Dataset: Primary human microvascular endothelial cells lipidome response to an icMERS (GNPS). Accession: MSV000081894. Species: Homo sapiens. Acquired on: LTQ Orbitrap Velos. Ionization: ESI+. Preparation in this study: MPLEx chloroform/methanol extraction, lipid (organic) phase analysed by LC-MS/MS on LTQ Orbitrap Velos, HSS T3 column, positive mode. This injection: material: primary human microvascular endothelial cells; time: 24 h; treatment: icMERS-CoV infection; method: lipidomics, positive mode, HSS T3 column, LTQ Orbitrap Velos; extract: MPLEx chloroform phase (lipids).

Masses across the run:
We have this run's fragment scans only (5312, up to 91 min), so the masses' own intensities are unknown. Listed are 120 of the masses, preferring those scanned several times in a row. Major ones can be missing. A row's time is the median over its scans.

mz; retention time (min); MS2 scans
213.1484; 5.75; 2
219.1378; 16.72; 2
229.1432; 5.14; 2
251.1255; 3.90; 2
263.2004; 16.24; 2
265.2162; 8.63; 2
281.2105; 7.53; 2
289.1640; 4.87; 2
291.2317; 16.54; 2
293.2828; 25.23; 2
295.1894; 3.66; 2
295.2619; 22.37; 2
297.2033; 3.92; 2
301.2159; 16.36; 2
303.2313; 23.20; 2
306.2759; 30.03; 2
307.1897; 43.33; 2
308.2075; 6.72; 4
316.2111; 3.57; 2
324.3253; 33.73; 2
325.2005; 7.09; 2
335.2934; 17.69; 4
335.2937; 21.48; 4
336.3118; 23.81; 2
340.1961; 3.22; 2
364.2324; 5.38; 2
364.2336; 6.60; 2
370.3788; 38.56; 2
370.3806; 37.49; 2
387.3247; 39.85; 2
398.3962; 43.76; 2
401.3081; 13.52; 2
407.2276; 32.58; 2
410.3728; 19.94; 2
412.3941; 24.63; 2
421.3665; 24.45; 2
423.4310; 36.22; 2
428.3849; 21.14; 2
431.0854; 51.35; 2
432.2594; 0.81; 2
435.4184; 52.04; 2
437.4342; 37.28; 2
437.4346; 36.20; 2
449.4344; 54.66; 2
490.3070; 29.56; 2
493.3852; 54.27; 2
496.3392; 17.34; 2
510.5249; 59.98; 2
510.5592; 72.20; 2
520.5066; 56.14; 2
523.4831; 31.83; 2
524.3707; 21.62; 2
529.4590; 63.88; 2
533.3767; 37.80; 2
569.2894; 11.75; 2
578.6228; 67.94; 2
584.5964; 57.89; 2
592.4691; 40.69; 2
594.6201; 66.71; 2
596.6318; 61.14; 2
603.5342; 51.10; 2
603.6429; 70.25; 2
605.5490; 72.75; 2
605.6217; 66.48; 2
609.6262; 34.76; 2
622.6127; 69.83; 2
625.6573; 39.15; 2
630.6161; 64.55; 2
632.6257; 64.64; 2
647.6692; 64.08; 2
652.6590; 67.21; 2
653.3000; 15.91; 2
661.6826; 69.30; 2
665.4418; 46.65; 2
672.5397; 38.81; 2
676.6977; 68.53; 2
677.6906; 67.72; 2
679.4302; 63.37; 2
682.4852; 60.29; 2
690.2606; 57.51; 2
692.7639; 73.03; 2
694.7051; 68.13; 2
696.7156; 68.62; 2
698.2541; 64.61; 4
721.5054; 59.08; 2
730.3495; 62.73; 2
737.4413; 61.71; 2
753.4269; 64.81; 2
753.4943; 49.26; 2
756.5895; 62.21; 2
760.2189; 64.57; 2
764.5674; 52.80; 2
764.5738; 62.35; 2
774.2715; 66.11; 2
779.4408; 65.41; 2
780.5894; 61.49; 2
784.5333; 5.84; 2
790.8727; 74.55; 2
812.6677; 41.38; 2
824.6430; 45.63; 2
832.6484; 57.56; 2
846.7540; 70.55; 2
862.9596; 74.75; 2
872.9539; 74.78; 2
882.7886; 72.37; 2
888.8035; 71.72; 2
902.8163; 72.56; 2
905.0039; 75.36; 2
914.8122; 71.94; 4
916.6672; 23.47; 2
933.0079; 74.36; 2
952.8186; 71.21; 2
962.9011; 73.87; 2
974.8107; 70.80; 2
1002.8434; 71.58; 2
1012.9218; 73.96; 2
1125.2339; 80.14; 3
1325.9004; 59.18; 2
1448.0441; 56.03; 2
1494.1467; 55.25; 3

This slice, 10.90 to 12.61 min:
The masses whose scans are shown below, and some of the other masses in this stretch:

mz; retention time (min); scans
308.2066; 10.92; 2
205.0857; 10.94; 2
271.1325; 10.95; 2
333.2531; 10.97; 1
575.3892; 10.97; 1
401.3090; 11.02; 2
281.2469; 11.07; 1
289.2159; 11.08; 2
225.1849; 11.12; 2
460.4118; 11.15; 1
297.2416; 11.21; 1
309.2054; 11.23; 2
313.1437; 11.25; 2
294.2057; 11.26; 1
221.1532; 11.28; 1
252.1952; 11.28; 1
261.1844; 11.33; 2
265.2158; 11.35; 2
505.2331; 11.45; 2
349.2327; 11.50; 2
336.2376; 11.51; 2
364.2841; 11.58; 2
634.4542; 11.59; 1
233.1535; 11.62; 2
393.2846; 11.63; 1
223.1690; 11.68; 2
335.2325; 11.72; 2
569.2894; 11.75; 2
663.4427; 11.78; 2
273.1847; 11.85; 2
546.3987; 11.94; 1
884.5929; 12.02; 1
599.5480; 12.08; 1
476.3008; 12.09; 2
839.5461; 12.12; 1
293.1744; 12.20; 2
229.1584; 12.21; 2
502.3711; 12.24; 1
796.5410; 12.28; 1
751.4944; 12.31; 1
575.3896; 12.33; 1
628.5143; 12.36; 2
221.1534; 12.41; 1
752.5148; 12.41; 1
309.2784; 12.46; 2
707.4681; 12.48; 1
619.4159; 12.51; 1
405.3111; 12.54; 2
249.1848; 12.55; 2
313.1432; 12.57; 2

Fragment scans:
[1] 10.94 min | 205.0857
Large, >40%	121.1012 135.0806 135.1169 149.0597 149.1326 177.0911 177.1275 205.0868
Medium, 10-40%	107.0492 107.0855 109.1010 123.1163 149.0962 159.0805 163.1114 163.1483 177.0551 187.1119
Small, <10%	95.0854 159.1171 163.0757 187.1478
Composition C12H13O3+; not identified further.
Assigned peaks: m/z 107.0492 C7H7O+ loss of C5H6O2; m/z 107.0855 C8H11+ loss of C4H2O3; m/z 121.1012 C9H13+ loss of C3O3; m/z 135.0806 C9H11O+ loss of C3H2O2; m/z 149.0597 C9H9O2+ loss of C3H4O; m/z 149.0962 C10H13O+ loss of C2O2; m/z 159.0805 C11H11O+ loss of CH2O2; m/z 163.0757 C10H11O2+ loss of C2H2O; m/z 177.0551 C10H9O3+ loss of C2H4; m/z 177.0911 C11H13O2+ loss of CO; m/z 205.0868 C12H13O3+ precursor

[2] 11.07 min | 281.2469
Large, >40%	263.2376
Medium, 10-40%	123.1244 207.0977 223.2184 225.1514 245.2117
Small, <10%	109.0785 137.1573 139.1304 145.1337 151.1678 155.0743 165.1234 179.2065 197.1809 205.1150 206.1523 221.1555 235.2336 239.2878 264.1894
Composition C18H33O2+; not identified further.
Assigned peaks: m/z 263.2376 C18H31O+ loss of H2O

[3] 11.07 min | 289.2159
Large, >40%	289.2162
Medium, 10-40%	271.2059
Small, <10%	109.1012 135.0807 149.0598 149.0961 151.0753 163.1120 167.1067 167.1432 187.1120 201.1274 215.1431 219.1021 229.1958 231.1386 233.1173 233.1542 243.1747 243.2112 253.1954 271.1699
Composition C19H29O2+; not identified further.
Assigned peaks: m/z 109.1012 C8H13+; m/z 135.0807 C9H11O+; m/z 149.0598 C9H9O2+; m/z 149.0961 C10H13O+; m/z 151.0753 C9H11O2+; m/z 163.1120 C11H15O+; m/z 167.1067 C10H15O2+; m/z 167.1432 C11H19O+; m/z 187.1120 C13H15O+; m/z 201.1274 C14H17O+ loss of C5H12O; m/z 215.1431 C15H19O+ loss of C4H10O; m/z 229.1958 C17H25+ loss of C2H4O2; m/z 231.1386 C15H19O2+ loss of C4H10; m/z 233.1542 C15H21O2+ loss of C4H8; m/z 243.1747 C17H23O+ loss of C2H6O; m/z 243.2112 C18H27+ loss of CH2O2; m/z 253.1954 C19H25+ loss of 2 H2O; m/z 271.2059 C19H27O+ loss of H2O; m/z 289.2162 C19H29O2+ precursor

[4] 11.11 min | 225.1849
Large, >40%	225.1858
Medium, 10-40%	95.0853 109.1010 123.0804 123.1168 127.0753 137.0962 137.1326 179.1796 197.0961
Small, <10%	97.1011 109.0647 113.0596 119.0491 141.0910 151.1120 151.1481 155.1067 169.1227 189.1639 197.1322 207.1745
Composition C14H25O2+; not identified further.
Assigned peaks: m/z 95.0853 C7H11+; m/z 97.1011 C7H13+; m/z 109.0647 C7H9O+; m/z 109.1010 C8H13+; m/z 113.0596 C6H9O2+; m/z 123.0804 C8H11O+; m/z 123.1168 C9H15+; m/z 127.0753 C7H11O2+ loss of C7H14; m/z 137.0962 C9H13O+ loss of C5H12O; m/z 137.1326 C10H17+ loss of C4H8O2; m/z 141.0910 C8H13O2+ loss of C6H12; m/z 151.1120 C10H15O+ loss of C4H10O; m/z 151.1481 C11H19+ loss of C3H6O2; m/z 155.1067 C9H15O2+ loss of C5H10; m/z 169.1227 C10H17O2+ loss of C4H8; m/z 179.1796 C13H23+ loss of CH2O2; m/z 189.1639 C14H21+ loss of 2 H2O; m/z 207.1745 C14H23O+ loss of H2O; m/z 225.1858 C14H25O2+ precursor

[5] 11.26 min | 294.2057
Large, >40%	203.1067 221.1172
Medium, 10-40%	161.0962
C17H28NO3+; most likely C17H24O3 as [M+NH4]+. No structure assigned.
Assigned peaks: m/z 161.0962 C11H13O+; m/z 221.1172 C13H17O3+ loss of C4H11N

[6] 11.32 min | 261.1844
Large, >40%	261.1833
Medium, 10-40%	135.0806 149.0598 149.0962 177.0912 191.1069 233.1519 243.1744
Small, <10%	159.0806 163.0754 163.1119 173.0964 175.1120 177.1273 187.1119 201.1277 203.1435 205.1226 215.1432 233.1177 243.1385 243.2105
C17H25O2+; most likely C17H24O2 as [M+H]+. No structure assigned.
Assigned peaks: m/z 135.0806 C9H11O+; m/z 149.0598 C9H9O2+; m/z 149.0962 C10H13O+; m/z 159.0806 C11H11O+; m/z 163.0754 C10H11O2+ loss of C7H14; m/z 163.1119 C11H15O+ loss of C6H10O; m/z 173.0964 C12H13O+ loss of C5H12O; m/z 175.1120 C12H15O+ loss of C5H10O; m/z 177.0912 C11H13O2+ loss of C6H12; m/z 177.1273 C12H17O+ loss of C5H8O; m/z 187.1119 C13H15O+ loss of C4H10O; m/z 191.1069 C12H15O2+ loss of C5H10; m/z 201.1277 C14H17O+ loss of C3H8O; m/z 203.1435 C14H19O+ loss of C3H6O; m/z 205.1226 C13H17O2+ loss of C4H8; m/z 215.1432 C15H19O+ loss of C2H6O; m/z 243.1744 C17H23O+ loss of H2O; m/z 261.1833 C17H25O2+ precursor

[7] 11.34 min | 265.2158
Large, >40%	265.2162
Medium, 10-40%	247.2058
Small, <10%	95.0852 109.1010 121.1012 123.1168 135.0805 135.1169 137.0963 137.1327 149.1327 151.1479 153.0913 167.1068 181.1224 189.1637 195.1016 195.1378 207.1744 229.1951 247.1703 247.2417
Composition C17H29O2+; not identified further.
Assigned peaks: m/z 95.0852 C7H11+; m/z 109.1010 C8H13+; m/z 121.1012 C9H13+; m/z 123.1168 C9H15+; m/z 135.0805 C9H11O+; m/z 135.1169 C10H15+; m/z 137.0963 C9H13O+; m/z 137.1327 C10H17+; m/z 149.1327 C11H17+; m/z 151.1479 C11H19+; m/z 153.0913 C9H13O2+; m/z 167.1068 C10H15O2+ loss of C7H14; m/z 181.1224 C11H17O2+ loss of C6H12; m/z 189.1637 C14H21+ loss of C3H8O2; m/z 195.1378 C12H19O2+ loss of C5H10; m/z 207.1744 C14H23O+ loss of C3H6O; m/z 229.1951 C17H25+ loss of 2 H2O; m/z 247.2058 C17H27O+ loss of H2O; m/z 265.2162 C17H29O2+ precursor

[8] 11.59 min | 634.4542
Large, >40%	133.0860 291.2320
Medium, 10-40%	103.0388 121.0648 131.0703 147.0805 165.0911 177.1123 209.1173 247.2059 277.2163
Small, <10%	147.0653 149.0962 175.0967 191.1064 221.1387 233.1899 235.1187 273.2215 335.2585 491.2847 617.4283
[M+NH4]+ of C33H60O10: Nonoxynol-9, CCCCCCCCCc1ccc(OCCOCCOCCOCCOCCOCCOCCOCCOCCO)cc1, or an isomer much like it. Class: Phenol ethers.
Assigned peaks: m/z 103.0388 C4H7O3+; m/z 121.0648 C8H9O+; m/z 131.0703 C6H11O3+; m/z 133.0860 C6H13O3+; m/z 147.0653 C6H11O4+; m/z 147.0805 C10H11O+; m/z 149.0962 C10H13O+; m/z 165.0911 C10H13O2+; m/z 175.0967 C8H15O4+; m/z 177.1123 C8H17O4+; m/z 191.1064 C12H15O2+; m/z 209.1173 C12H17O3+; m/z 221.1387 C10H21O5+; m/z 233.1899 C16H25O+; m/z 247.2059 C17H27O+; m/z 273.2215 C19H29O+; m/z 277.2163 C18H29O2+; m/z 291.2320 C19H31O2+; m/z 335.2585 C21H35O3+; m/z 491.2847 C24H43O10+; m/z 617.4283 C33H61O10+ loss of NH3
Structure candidates for C33H60O10 [M+NH4]+, most likely first: Nonoxynol-9, CCCCCCCCCc1ccc(OCCOCCOCCOCCOCCOCCOCCOCCOCCO)cc1 0.26; CCC(C)CCC(CC)c1ccc(OCCOCCOCCOCCOCCOCCOCCOCCOCCO)cc1 0.07; CCC(C)CC(C)(CC)c1ccc(OCCOCCOCCOCCOCCOCCOCCOCCOCCO)cc1 0.06; CCCCCCC(C)(C)c1ccc(OCCOCCOCCOCCOCCOCCOCCOCCOCCO)cc1 0.05; none of these 0.56

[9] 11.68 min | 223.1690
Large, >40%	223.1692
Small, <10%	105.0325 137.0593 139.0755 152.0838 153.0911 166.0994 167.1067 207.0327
Composition C14H23O2+; not identified further.
Assigned peaks: m/z 105.0325 C7H5O+; m/z 137.0593 C8H9O2+ loss of C6H14; m/z 139.0755 C8H11O2+ loss of C6H12; m/z 152.0838 C9H12O2+•; m/z 153.0911 C9H13O2+ loss of C5H10; m/z 166.0994 C10H14O2+•; m/z 167.1067 C10H15O2+ loss of C4H8; m/z 223.1692 C14H23O2+ precursor

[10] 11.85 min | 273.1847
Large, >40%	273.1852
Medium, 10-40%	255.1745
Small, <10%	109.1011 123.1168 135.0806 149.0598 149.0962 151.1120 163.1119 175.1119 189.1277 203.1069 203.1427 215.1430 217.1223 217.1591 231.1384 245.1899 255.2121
Composition C18H25O2+; not identified further.
Assigned peaks: m/z 109.1011 C8H13+; m/z 123.1168 C9H15+; m/z 135.0806 C9H11O+; m/z 149.0598 C9H9O2+; m/z 149.0962 C10H13O+; m/z 151.1120 C10H15O+; m/z 163.1119 C11H15O+; m/z 175.1119 C12H15O+ loss of C6H10O; m/z 189.1277 C13H17O+ loss of C5H8O; m/z 203.1069 C13H15O2+ loss of C5H10; m/z 203.1427 C14H19O+ loss of C4H6O; m/z 215.1430 C15H19O+ loss of C3H6O; m/z 217.1223 C14H17O2+ loss of C4H8; m/z 217.1591 C15H21O+ loss of C3H4O; m/z 231.1384 C15H19O2+ loss of C3H6; m/z 245.1899 C17H25O+ loss of CO; m/z 255.1745 C18H23O+ loss of H2O; m/z 273.1852 C18H25O2+ precursor

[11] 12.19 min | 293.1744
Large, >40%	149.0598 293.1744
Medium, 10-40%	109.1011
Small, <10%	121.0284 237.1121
Composition C17H25O4+; not identified further.
Assigned peaks: m/z 109.1011 C8H13+; m/z 121.0284 C7H5O2+; m/z 149.0598 C9H9O2+; m/z 237.1121 C13H17O4+ loss of C4H8; m/z 293.1744 C17H25O4+ precursor

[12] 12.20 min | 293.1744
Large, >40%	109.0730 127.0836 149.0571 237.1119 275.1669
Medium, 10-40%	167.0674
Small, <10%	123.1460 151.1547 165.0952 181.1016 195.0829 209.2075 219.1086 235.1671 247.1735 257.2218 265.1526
Composition C17H25O4+; not identified further. A better scan would help confirm this. Some main peaks are unassigned, so the spectrum may be mixed.

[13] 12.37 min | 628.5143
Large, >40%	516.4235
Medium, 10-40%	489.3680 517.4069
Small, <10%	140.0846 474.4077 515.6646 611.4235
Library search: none. Ranked ion formulas (unconfirmed): C36H70NO7+, score 0.17.

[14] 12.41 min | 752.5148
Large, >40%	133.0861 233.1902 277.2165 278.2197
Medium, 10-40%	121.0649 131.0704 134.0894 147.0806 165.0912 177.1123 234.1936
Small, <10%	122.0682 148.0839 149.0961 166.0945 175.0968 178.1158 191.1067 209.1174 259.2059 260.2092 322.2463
[M+NH4]+ of C38H70O13; a weak lead is CCCCCCCCc1ccc(OCCOCCOCCOCCOCCOCCOCCOCCOCCOCCOCCOCCO)cc1 or something close to it.
Assigned peaks: m/z 121.0649 C8H9O+; m/z 131.0704 C6H11O3+; m/z 133.0861 C6H13O3+; m/z 147.0806 C10H11O+; m/z 149.0961 C10H13O+; m/z 165.0912 C10H13O2+; m/z 175.0968 C8H15O4+; m/z 177.1123 C8H17O4+; m/z 191.1067 C12H15O2+; m/z 209.1174 C12H17O3+; m/z 233.1902 C16H25O+; m/z 259.2059 C18H27O+; m/z 277.2165 C18H29O2+
Structure candidates for C38H70O13 [M+NH4]+, most likely first: CCCCCCCCc1ccc(OCCOCCOCCOCCOCCOCCOCCOCCOCCOCCOCCOCCO)cc1 0.12; CC(C)(C)CC(C)(C)c1ccc(OCCOCCOCCOCCOCCOCCOCCOCCOCCOCCOCCOCCO)cc1 0.12; none of these 0.76

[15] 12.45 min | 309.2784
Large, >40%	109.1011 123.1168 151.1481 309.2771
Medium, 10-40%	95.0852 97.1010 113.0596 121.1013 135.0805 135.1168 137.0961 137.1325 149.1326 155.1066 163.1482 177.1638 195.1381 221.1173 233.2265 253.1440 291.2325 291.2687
Composition C20H37O2+; not identified further.
Assigned peaks: m/z 95.0852 C7H11+; m/z 97.1010 C7H13+; m/z 109.1011 C8H13+; m/z 113.0596 C6H9O2+; m/z 121.1013 C9H13+; m/z 123.1168 C9H15+; m/z 135.0805 C9H11O+; m/z 135.1168 C10H15+; m/z 137.0961 C9H13O+; m/z 137.1325 C10H17+; m/z 149.1326 C11H17+; m/z 151.1481 C11H19+; m/z 155.1066 C9H15O2+; m/z 163.1482 C12H19+; m/z 177.1638 C13H21+; m/z 195.1381 C12H19O2+; m/z 233.2265 C17H29+ loss of C3H8O2; m/z 291.2687 C20H35O+ loss of H2O; m/z 309.2771 C20H37O2+ precursor

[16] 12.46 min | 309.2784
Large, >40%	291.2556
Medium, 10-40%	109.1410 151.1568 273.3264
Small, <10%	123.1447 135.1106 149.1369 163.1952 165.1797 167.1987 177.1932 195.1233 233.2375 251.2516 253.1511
Best ion formula, uncertain: C20H37O2+. Some main peaks are unassigned, so the spectrum may be mixed.

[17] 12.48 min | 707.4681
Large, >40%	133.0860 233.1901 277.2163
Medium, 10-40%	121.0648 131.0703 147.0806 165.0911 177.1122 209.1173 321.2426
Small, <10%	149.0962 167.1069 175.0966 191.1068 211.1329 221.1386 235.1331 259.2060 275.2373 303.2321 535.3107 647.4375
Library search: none. Ranked ion formulas (unconfirmed): C35H67N2O12+, score 0.25. Fragments with one fitting formula: 149.0962 C10H13O+, 133.0860 C6H13O3+, 131.0703 C6H11O3+, 121.0648 C8H9O+. Often a marker: 133.0860 (polyethylene glycol unit); isomers are possible.

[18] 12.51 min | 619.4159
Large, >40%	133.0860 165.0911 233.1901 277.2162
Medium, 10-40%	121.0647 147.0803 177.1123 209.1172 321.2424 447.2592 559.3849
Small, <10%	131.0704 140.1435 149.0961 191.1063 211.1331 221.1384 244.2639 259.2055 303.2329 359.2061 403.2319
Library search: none. Ranked ion formulas (unconfirmed): C31H59N2O10+, score 0.42. Fragments with one fitting formula: 133.0860 C6H13O3+, 131.0704 C6H11O3+, 121.0647 C8H9O+. Often a marker: 133.0860 (polyethylene glycol unit); isomers are possible.

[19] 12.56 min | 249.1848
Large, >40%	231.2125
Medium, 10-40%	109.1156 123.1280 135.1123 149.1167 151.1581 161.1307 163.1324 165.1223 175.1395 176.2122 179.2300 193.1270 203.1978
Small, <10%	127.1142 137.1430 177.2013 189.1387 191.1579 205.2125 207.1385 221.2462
Best ion formula, uncertain: C16H25O2+. A better scan would help confirm this. Some main peaks are unassigned, so the spectrum may be mixed.

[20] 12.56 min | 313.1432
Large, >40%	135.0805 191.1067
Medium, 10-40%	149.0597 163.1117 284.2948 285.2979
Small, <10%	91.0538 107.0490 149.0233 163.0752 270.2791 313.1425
C19H21O4+; most likely C19H20O4 as [M+H]+. No structure assigned.
Assigned peaks: m/z 91.0538 C7H7+; m/z 107.0490 C7H7O+; m/z 135.0805 C9H11O+; m/z 149.0233 C8H5O3+; m/z 149.0597 C9H9O2+; m/z 163.0752 C10H11O2+; m/z 163.1117 C11H15O+; m/z 191.1067 C12H15O2+; m/z 313.1425 C19H21O4+ precursor

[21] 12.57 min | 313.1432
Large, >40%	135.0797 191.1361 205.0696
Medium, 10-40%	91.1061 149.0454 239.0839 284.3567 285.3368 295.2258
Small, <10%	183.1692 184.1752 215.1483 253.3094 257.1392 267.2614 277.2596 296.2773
Composition C19H21O4+; not identified further. A better scan would help confirm this. Some main peaks are unassigned, so the spectrum may be mixed.

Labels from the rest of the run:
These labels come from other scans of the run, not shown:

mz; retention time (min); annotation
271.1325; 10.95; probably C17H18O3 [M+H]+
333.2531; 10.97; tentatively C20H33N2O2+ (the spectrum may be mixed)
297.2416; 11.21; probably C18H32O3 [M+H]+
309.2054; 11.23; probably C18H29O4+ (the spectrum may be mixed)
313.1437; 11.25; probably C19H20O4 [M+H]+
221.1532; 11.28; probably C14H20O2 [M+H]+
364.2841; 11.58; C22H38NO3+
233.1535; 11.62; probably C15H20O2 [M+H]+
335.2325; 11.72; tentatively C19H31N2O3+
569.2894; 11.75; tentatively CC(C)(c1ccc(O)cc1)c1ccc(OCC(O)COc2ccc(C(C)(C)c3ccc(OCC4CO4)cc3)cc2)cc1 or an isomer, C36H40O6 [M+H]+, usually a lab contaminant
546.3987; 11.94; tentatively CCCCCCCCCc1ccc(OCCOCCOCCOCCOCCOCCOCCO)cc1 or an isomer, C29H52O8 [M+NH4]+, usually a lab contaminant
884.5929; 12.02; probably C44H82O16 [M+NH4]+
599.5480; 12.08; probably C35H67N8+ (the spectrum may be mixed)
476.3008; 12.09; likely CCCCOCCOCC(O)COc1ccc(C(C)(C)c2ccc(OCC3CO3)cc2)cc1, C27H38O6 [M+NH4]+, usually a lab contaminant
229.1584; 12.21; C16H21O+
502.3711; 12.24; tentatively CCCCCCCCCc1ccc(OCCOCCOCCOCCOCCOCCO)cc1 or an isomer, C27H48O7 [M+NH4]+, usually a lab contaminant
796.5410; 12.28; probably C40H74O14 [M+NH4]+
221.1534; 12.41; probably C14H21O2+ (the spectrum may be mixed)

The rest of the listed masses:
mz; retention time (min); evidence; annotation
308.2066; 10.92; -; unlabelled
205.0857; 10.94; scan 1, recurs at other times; C12H13O3+ (perhaps background, or a peak's tail)
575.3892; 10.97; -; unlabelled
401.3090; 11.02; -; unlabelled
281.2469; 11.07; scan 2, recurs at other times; C18H33O2+ (perhaps background, or a peak's tail)
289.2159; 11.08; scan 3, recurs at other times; C19H29O2+ (perhaps background, or a peak's tail)
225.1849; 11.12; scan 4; C14H25O2+
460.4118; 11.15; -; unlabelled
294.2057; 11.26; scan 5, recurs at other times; probably C17H24O3 [M+NH4]+ (perhaps background, or a peak's tail)
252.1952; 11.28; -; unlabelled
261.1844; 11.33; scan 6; probably C17H24O2 [M+H]+
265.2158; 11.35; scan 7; C17H29O2+
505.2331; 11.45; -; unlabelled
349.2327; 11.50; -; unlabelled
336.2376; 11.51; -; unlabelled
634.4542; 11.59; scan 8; Nonoxynol-9 or an isomer, C33H60O10 [M+NH4]+, usually a lab contaminant
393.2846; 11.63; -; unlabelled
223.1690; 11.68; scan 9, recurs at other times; C14H23O2+ (perhaps background, or a peak's tail)
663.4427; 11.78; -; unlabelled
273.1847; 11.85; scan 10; C18H25O2+
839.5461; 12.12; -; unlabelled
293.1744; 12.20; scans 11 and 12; C17H25O4+
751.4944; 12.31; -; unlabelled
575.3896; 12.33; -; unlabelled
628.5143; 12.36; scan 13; unlabelled
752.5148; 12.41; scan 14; tentatively CCCCCCCCc1ccc(OCCOCCOCCOCCOCCOCCOCCOCCOCCOCCOCCOCCO)cc1 or an isomer, C38H70O13 [M+NH4]+, usually a lab contaminant
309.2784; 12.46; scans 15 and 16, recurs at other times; C20H37O2+ (perhaps background, or a peak's tail)
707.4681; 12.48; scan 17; unlabelled
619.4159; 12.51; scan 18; unlabelled
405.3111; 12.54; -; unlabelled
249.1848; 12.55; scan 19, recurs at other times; tentatively C16H25O2+ (the spectrum may be mixed) (perhaps background, or a peak's tail)
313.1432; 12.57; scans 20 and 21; probably C19H20O4 [M+H]+